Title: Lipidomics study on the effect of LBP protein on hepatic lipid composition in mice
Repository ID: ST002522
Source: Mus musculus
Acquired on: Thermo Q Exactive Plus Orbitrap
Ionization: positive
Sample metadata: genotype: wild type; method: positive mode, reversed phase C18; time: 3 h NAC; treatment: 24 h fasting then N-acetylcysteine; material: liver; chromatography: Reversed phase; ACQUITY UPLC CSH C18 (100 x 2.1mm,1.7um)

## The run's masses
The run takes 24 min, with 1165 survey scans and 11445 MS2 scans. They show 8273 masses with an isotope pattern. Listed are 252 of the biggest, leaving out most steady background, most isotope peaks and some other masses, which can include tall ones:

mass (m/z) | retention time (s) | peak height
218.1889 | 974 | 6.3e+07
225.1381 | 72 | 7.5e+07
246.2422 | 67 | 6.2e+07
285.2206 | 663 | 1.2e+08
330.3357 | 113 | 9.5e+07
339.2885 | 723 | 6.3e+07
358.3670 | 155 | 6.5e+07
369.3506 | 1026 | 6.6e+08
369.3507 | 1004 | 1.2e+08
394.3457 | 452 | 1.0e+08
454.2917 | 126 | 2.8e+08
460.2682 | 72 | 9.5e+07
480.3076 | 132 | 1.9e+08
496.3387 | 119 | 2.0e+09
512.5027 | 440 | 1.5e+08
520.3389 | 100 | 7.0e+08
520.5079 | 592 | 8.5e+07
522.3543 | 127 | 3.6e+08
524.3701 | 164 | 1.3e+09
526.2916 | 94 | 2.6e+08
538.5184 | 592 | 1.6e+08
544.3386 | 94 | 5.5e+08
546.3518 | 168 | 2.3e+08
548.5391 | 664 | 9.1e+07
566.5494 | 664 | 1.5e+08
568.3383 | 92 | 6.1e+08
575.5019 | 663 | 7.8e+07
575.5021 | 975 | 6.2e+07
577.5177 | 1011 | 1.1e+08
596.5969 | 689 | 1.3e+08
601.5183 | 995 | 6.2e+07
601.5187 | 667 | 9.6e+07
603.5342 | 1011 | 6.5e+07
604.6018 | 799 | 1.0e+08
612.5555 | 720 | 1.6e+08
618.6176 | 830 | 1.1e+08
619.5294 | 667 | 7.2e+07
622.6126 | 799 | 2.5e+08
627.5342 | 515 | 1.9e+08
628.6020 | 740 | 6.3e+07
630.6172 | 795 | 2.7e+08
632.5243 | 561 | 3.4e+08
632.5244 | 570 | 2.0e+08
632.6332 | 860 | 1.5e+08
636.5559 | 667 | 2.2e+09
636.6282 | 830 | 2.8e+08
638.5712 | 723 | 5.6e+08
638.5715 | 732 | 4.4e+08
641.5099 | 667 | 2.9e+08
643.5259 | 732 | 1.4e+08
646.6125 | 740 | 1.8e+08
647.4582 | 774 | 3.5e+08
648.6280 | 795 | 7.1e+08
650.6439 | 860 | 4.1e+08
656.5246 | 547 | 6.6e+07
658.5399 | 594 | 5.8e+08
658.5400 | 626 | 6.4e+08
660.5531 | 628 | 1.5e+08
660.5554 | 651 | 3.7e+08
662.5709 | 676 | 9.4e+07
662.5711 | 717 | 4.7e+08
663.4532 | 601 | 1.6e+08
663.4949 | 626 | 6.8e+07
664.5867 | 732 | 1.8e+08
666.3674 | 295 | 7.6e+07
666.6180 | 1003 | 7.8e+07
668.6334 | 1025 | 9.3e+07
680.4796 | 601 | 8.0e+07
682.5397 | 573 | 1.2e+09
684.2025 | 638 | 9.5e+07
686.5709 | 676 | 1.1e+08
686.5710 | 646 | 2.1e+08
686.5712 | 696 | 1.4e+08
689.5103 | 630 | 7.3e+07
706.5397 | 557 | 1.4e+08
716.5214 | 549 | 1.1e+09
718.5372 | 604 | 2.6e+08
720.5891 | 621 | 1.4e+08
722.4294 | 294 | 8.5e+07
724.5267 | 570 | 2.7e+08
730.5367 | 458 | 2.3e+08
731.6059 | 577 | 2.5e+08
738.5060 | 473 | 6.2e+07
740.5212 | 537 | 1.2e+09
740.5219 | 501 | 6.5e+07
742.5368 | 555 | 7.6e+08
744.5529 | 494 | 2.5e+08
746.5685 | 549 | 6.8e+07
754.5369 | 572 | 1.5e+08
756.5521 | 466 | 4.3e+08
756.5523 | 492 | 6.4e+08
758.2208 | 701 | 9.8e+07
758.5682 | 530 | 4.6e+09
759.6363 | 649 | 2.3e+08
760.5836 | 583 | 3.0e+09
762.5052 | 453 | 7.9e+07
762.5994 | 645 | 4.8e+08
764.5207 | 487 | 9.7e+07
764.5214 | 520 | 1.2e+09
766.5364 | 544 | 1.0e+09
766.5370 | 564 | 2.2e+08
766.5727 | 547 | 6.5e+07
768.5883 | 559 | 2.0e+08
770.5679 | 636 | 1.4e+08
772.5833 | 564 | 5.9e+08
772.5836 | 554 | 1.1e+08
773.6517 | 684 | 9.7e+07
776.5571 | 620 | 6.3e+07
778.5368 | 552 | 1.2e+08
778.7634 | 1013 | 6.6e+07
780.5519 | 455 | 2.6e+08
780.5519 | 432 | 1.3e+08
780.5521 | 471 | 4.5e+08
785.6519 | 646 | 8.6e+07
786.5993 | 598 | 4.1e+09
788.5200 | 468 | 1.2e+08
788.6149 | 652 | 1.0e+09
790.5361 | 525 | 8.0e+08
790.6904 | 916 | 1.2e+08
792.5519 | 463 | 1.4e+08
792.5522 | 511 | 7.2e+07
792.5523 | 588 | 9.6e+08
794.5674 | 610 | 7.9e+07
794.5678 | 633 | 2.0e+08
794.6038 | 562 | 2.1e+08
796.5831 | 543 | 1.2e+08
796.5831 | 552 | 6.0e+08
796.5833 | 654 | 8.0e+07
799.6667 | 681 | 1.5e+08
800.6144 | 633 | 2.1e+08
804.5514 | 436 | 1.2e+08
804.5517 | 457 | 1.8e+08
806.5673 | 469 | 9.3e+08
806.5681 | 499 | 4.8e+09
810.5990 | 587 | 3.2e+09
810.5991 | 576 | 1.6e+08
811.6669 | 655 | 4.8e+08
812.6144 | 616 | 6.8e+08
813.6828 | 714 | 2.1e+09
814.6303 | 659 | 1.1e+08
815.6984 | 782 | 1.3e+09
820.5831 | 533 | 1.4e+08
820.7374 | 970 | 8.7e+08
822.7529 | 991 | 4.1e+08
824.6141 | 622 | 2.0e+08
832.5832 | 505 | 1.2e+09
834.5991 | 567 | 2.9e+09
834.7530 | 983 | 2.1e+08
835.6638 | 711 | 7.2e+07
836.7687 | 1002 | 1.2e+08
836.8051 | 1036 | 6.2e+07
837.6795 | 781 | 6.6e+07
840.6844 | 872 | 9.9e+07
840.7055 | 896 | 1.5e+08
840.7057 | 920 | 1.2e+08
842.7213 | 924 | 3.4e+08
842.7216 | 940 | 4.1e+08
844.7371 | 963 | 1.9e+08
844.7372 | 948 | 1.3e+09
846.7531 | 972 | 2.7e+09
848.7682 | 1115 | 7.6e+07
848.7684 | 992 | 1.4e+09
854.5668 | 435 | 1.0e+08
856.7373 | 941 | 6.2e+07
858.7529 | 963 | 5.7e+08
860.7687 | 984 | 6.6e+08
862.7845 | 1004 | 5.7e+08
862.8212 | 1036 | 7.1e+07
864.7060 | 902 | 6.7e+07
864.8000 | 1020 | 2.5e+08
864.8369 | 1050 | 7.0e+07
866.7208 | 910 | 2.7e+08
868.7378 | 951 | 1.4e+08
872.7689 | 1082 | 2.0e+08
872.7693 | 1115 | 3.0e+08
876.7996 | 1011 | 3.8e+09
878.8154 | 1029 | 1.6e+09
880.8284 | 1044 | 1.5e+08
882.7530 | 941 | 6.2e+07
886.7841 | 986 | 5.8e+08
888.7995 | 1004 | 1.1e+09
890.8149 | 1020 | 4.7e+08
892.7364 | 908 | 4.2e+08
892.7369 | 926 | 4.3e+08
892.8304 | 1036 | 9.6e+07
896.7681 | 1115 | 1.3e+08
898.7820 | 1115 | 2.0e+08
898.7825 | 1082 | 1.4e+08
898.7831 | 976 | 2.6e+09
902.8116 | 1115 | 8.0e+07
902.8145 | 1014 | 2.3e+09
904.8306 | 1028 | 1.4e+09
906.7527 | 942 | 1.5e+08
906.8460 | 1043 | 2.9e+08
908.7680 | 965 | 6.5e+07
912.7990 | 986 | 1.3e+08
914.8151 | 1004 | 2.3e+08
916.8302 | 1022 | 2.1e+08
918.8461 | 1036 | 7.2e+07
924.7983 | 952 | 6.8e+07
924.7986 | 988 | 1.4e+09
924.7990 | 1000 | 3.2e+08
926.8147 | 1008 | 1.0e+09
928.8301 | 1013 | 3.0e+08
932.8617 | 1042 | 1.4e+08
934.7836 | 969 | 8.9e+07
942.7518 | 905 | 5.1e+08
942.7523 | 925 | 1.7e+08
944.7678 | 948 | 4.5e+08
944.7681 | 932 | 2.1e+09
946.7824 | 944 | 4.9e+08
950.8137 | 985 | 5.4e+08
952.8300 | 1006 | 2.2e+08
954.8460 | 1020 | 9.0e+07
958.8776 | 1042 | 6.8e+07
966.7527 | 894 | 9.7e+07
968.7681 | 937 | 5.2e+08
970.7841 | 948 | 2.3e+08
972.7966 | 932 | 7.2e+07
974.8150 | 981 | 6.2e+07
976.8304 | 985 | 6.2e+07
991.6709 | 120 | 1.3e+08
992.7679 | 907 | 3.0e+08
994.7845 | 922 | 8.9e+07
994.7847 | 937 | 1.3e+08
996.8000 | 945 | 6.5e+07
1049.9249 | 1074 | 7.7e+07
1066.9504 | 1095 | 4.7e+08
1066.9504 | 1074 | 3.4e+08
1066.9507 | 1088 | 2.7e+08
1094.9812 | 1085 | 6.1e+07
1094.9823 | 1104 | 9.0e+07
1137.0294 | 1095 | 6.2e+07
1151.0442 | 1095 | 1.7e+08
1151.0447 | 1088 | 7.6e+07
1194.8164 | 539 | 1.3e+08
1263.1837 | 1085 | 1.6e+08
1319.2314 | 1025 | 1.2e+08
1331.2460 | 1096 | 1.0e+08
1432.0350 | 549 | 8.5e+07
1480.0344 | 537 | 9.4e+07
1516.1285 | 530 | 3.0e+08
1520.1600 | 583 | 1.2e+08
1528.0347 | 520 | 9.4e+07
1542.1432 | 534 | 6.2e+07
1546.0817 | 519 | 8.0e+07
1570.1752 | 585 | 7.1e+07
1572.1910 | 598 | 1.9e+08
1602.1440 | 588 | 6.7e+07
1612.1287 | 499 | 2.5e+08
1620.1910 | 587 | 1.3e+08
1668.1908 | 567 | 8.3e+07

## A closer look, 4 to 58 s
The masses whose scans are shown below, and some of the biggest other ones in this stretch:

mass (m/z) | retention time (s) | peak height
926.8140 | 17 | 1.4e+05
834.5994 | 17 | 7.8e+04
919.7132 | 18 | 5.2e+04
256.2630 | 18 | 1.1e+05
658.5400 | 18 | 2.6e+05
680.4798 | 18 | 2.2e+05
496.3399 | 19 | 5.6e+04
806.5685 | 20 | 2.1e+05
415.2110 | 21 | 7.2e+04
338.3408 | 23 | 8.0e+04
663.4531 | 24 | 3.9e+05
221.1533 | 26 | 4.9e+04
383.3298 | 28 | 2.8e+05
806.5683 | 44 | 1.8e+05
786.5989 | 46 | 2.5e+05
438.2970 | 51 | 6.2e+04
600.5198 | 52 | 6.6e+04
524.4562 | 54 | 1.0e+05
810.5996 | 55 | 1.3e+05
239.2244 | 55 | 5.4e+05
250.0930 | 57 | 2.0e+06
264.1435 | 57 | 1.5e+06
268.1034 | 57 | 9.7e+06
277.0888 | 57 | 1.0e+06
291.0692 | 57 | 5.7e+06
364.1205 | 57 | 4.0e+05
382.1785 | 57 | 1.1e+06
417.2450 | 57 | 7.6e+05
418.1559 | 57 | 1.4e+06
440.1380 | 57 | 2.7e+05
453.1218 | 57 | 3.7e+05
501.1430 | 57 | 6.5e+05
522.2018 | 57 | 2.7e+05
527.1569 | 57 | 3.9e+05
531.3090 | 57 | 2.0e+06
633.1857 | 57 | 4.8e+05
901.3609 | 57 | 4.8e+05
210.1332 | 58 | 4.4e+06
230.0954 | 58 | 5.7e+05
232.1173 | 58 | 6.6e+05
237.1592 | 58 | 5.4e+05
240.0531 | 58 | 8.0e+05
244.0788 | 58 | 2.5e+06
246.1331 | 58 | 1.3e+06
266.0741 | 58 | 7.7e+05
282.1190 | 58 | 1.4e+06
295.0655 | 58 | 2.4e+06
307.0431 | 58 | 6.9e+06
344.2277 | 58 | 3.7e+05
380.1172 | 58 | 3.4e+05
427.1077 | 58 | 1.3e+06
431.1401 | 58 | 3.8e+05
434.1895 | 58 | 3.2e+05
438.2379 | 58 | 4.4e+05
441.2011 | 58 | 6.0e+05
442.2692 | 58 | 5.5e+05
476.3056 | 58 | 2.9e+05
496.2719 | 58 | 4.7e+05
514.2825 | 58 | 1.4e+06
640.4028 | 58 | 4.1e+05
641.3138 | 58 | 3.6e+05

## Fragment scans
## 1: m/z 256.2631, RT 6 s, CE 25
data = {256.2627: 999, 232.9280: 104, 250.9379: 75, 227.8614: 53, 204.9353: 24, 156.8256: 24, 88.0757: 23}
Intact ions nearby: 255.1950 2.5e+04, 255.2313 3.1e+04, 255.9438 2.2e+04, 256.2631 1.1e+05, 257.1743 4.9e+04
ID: Tentative composition C16H34NO+. This spectrum alone may not be enough to confirm it.

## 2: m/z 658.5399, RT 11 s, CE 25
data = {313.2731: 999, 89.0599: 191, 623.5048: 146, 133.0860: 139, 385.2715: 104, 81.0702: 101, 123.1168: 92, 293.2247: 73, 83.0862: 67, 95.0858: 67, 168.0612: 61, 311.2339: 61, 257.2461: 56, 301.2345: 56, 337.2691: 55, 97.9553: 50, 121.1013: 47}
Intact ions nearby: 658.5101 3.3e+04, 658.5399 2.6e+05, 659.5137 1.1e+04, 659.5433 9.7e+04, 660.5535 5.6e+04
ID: C41H72NO5+; most likely C41H68O5 as [M+NH4]+. No structure assigned. Estimated probability 0.95. Class: Glycerolipids.
Peak formulas, by exact mass:
- 623.5048 C41H67O4+
- 313.2731 C19H37O3+
- 123.1168 C9H15+
- 121.1013 C9H13+
- 95.0858 C7H11+
- 83.0862 C6H11+
- 81.0702 C6H9+

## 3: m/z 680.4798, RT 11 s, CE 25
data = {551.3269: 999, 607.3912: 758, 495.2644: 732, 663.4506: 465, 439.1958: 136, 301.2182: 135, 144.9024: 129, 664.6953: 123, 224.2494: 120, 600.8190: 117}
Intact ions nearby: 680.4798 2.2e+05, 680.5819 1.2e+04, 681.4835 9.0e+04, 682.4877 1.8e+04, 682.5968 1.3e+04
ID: Ion formula C42H67NO4P+; adduct and structure open. Another ion of the same compound would help confirm this.

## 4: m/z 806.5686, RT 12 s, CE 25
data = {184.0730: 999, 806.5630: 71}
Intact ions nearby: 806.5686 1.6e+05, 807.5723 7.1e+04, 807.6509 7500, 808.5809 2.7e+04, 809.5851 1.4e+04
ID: Fragments are those of a phosphatidylcholine. Mass fits PC 38:6, C46H80NO8P, as [M+H]+. Sum composition; the individual chains are not resolved.
Peak formulas, by exact mass:
- 806.5630 precursor
- 184.0730 C5H15NO4P+

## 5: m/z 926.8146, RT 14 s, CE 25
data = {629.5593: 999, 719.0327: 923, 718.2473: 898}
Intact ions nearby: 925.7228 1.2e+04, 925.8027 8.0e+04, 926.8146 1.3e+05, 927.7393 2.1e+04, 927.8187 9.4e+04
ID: Tentative composition C59H108NO6+.

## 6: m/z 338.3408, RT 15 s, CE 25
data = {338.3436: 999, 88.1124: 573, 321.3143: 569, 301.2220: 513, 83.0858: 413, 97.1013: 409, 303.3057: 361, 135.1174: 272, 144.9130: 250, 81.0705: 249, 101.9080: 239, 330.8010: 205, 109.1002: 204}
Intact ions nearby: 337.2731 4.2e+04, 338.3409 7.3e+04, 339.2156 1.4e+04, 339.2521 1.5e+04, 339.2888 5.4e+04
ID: Probably FA 22:1 amide, C22H43NO, as [M+H]+. Estimated probability 0.78.
Peak formulas, by exact mass:
- 338.3436 precursor
- 303.3057 C22H39+
- 135.1174 C10H15+
- 97.1013 C7H13+
- 88.1124 C5H14N+
- 83.0858 C6H11+
- 81.0705 C6H9+

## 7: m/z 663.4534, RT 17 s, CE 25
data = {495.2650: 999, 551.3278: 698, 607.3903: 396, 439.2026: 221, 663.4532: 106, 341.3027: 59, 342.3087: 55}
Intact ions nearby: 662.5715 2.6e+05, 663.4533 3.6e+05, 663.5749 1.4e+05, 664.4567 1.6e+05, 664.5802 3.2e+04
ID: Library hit: Tris(2,4-di-tert-butylphenyl)phosphate; C42H63O4P; [M+H]+; CC(C)(C)c1ccc(OP(=O)(Oc2ccc(C(C)(C)C)cc2C(C)(C)C)Oc2ccc(C(C)(C)C)cc2C(C)(C)C)c(C(C)(C)C)c1. Regioisomers cannot be ruled out by MS2.
Peak formulas, by exact mass:
- 663.4532 precursor
- 607.3903 C38H56O4P+
- 551.3278 C34H48O4P+
- 495.2650 C30H40O4P+
- 439.2026 C26H32O4P+

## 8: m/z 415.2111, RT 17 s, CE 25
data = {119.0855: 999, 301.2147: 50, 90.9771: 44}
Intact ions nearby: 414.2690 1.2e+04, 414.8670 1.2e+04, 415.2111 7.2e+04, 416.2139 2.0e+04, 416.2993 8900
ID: Tentative composition C24H31O6+. Estimated probability 0.59.
Peak formulas, by exact mass:
- 119.0855 C9H11+

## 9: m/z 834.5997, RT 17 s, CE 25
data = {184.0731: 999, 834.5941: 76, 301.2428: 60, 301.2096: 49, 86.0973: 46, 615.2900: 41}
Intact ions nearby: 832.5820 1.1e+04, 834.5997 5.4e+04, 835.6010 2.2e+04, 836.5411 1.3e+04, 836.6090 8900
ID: Level 3: PC 40:6 | C48H84NO8P | [M+H]+. Only the total of carbons and double bonds is known.
Peak formulas, by exact mass:
- 834.5941 precursor
- 184.0731 C5H15NO4P+
- 86.0973 C5H12N+

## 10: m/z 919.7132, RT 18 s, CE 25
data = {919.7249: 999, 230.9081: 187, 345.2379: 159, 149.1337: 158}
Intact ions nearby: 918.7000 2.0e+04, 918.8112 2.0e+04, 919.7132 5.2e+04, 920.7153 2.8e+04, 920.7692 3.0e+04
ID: Ion formula C57H100KO6+; adduct and structure open. Another ion of the same compound would help confirm this.

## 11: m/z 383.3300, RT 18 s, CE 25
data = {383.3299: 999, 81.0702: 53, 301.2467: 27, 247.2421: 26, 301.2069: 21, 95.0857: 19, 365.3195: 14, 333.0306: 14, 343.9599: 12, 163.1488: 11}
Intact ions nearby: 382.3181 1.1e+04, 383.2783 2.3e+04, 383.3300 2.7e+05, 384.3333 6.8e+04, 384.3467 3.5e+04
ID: Ion formula C27H43O+; adduct and structure open. Estimated probability 0.98.
Chance of each structure:
- 3,5-cholestadien-7-one, CC(C)CCCC(C)C1CCC2C3C(=O)C=C4C=CCCC4(C)C3CCC12C as [M+H]+ (30%)
- CC(C)CCCC(C)C1CCC2C3C(C=O)=C4C=CCCC4(C)C3CCC12C as [M+H]+ (9%)
- 7-Oxocholesterol, CC(C)CCCC(C)C1CCC2C3C(=O)C=C4CC(O)CCC4(C)C3CCC12C as [M+H-H2O]+ (5%)
- CC(C)CCCC(C)C1CCC2C3=CC=C4CC(=O)CCC4(C)C3CCC21C as [M+H]+ (5%)
- CC(C)C(=O)CCC(C)C1CCC2C3CC=C4C=CCCC4(C)C3CCC12C as [M+H]+ (5%)
- not listed (46%)
Peak formulas, by exact mass:
- 383.3299 precursor
- 365.3195 C27H41+
- 247.2421 C18H31+
- 163.1488 C12H19+
- 95.0857 C7H11+
- 81.0702 C6H9+

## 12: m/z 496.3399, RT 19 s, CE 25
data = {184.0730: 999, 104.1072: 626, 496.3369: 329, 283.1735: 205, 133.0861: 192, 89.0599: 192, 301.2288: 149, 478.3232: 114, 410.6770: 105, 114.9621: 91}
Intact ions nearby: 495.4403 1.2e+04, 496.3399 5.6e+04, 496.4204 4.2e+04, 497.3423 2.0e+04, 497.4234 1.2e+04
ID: LPC 16:0, C24H50NO7P, [M+H]+; lysophosphatidylcholine by its class-specific fragments. The spectrum gives chain length, not branching or attachment site.
Peak formulas, by exact mass:
- 496.3369 precursor
- 184.0730 C5H15NO4P+
- 104.1072 C5H14NO+

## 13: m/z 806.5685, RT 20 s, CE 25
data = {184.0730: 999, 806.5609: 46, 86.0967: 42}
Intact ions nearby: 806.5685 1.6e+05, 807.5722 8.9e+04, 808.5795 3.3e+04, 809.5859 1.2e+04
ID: Fragments are those of a phosphatidylcholine. Mass fits PC 38:6, C46H80NO8P, as [M+H]+.
Peak formulas, by exact mass:
- 184.0730 C5H15NO4P+
- 86.0967 C5H12N+

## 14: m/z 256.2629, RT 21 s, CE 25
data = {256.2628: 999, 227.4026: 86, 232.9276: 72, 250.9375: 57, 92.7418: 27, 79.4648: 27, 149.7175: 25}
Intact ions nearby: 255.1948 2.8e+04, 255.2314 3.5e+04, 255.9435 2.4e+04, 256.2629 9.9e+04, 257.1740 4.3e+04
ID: Ion formula C16H34NO+; adduct and structure open. Another ion of the same compound would help confirm this.

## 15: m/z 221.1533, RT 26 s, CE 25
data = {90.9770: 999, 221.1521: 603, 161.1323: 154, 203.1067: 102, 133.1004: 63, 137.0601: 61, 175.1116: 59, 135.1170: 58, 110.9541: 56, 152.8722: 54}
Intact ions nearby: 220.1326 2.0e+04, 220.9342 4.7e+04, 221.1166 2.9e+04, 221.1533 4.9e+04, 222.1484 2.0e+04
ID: Fragments with one fitting formula: 161.1323 C12H17+, 135.1170 C10H15+. No formula scored well. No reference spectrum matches. The spectrum may be mixed.

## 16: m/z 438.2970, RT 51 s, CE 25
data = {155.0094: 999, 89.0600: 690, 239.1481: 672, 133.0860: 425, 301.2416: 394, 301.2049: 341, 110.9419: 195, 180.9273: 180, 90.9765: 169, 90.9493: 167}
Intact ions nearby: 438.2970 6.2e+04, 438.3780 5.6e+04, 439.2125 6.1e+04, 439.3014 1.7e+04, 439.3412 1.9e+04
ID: Tentative composition C21H45NO6P+. This spectrum alone may not be enough to confirm it.

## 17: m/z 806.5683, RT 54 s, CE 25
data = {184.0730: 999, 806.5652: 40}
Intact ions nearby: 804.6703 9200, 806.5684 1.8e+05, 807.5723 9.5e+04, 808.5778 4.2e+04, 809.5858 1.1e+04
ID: Lipid PC 38:6 (C46H80NO8P, [M+H]+); chains and positions are not fixed. Estimated probability 0.97.
Peak formulas, by exact mass:
- 806.5652 precursor
- 184.0730 C5H15NO4P+

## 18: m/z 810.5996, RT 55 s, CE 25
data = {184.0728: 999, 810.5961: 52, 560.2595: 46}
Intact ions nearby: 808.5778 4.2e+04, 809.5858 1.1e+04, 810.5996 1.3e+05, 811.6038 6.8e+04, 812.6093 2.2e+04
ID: phosphatidylcholine; PC 38:4; C46H84NO8P; [M+H]+.
Peak formulas, by exact mass:
- 810.5961 precursor
- 184.0728 C5H15NO4P+

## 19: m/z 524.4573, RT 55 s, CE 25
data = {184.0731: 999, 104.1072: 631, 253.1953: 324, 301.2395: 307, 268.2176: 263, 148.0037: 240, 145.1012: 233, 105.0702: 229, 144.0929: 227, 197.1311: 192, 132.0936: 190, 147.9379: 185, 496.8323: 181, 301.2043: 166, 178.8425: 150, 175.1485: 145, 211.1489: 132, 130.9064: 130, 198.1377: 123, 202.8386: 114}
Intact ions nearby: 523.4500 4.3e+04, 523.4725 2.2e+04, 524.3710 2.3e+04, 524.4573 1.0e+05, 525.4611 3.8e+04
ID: Fragments with one fitting formula: 145.1012 C11H13+, 105.0702 C8H9+, 104.1072 C5H14NO+. Often a marker: 104.1072 (choline); isomers are possible. No formula scored well. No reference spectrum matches.

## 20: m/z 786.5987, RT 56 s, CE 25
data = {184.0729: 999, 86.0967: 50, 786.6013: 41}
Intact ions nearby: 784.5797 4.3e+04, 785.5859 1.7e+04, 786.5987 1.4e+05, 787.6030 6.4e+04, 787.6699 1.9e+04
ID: Level 3: PC 36:2 | C44H84NO8P | [M+H]+.
Peak formulas, by exact mass:
- 786.6013 precursor
- 184.0729 C5H15NO4P+
- 86.0967 C5H12N+

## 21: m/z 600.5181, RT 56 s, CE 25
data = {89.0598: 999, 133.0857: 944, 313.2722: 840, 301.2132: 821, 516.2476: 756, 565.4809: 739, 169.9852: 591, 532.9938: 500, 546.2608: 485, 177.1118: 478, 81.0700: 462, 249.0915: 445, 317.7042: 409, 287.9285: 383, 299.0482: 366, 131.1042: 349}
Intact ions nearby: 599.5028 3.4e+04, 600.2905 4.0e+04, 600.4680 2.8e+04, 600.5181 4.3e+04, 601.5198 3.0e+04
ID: Tentative composition C35H70NO6+. This spectrum alone may not be enough to confirm it. The spectrum may be mixed.

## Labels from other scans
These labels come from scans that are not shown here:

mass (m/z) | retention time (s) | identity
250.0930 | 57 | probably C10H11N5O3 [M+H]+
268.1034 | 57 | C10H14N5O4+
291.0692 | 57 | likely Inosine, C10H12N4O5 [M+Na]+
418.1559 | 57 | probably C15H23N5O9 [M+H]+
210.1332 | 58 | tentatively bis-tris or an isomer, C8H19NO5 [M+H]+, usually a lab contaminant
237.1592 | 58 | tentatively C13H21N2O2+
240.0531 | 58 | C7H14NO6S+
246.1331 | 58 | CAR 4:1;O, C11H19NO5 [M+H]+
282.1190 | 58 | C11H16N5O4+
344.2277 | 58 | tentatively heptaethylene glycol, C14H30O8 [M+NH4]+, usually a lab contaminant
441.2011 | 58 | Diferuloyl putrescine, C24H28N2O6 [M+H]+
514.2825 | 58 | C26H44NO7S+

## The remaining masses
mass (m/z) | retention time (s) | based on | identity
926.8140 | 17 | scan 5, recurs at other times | tentatively C59H108NO6+ (perhaps background, or a peak's tail)
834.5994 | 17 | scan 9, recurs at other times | PC 40:6, C48H84NO8P [M+H]+ (perhaps background, or a peak's tail)
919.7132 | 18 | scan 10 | probably C57H100KO6+
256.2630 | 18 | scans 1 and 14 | tentatively C16H34NO+
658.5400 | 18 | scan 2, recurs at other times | probably C41H68O5 [M+NH4]+ (perhaps background, or a peak's tail)
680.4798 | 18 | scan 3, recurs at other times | probably C42H67NO4P+ (perhaps background, or a peak's tail)
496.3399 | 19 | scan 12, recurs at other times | LPC 16:0, C24H50NO7P [M+H]+ (perhaps background, or a peak's tail)
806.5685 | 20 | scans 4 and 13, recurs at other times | PC 38:6, C46H80NO8P [M+H]+ (perhaps background, or a peak's tail)
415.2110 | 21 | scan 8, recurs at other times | tentatively C24H31O6+ (perhaps background, or a peak's tail)
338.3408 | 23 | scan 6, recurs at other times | likely FA 22:1 amide, C22H43NO [M+H]+, usually a lab contaminant (perhaps background, or a peak's tail)
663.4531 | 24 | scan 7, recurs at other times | putatively Tris(2,4-di-tert-butylphenyl)phosphate, C42H63O4P [M+H]+, usually a lab contaminant (perhaps background, or a peak's tail)
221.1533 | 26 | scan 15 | no label
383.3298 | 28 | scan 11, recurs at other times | C27H43O+ (perhaps background, or a peak's tail)
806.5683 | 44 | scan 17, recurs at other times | PC 38:6, C46H80NO8P [M+H]+ (perhaps background, or a peak's tail)
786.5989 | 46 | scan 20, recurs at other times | PC 36:2, C44H84NO8P [M+H]+ (perhaps background, or a peak's tail)
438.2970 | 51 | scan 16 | tentatively C21H45NO6P+
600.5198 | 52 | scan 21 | tentatively C35H70NO6+ (the spectrum may be mixed)
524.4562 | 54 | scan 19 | no label
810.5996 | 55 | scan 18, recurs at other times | PC 38:4, C46H84NO8P [M+H]+ (perhaps background, or a peak's tail)
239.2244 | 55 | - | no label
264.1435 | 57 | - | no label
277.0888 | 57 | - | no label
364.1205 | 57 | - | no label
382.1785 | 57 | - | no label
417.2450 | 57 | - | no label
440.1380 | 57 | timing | probably [M+Na]+ of the molecule that gives 418.1559 (C15H23N5O9)
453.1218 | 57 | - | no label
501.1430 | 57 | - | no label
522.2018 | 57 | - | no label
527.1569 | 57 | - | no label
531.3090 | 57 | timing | probably [M+NH4]+ of the molecule that gives 514.2825 (C26H43NO7S)
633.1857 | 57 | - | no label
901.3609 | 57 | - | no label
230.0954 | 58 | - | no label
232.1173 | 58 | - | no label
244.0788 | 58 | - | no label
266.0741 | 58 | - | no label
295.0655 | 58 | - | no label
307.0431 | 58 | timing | probably [M+K]+ of the molecule that gives 291.0692 (likely Inosine)
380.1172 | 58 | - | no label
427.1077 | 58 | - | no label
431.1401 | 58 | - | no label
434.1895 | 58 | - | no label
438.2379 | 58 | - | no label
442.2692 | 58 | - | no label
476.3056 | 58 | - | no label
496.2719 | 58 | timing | probably [M+H-H2O]+ of the molecule that gives 514.2825 (C26H43NO7S)
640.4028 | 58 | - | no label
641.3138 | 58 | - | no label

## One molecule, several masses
- At 57 s, 2 masses probably come from one molecule, likely Inosine (C10H12N4O5): 291.0692 [M+Na]+ and 307.0431 [M+K]+.
- At 57 s, 2 masses probably come from one molecule, C15H23N5O9: 418.1559 [M+H]+ and 440.1380 [M+Na]+.
- At 58 s, 3 masses probably come from one molecule, C26H43NO7S: 514.2825 [M+H]+, 531.3090 [M+NH4]+ and 496.2719 [M+H-H2O]+.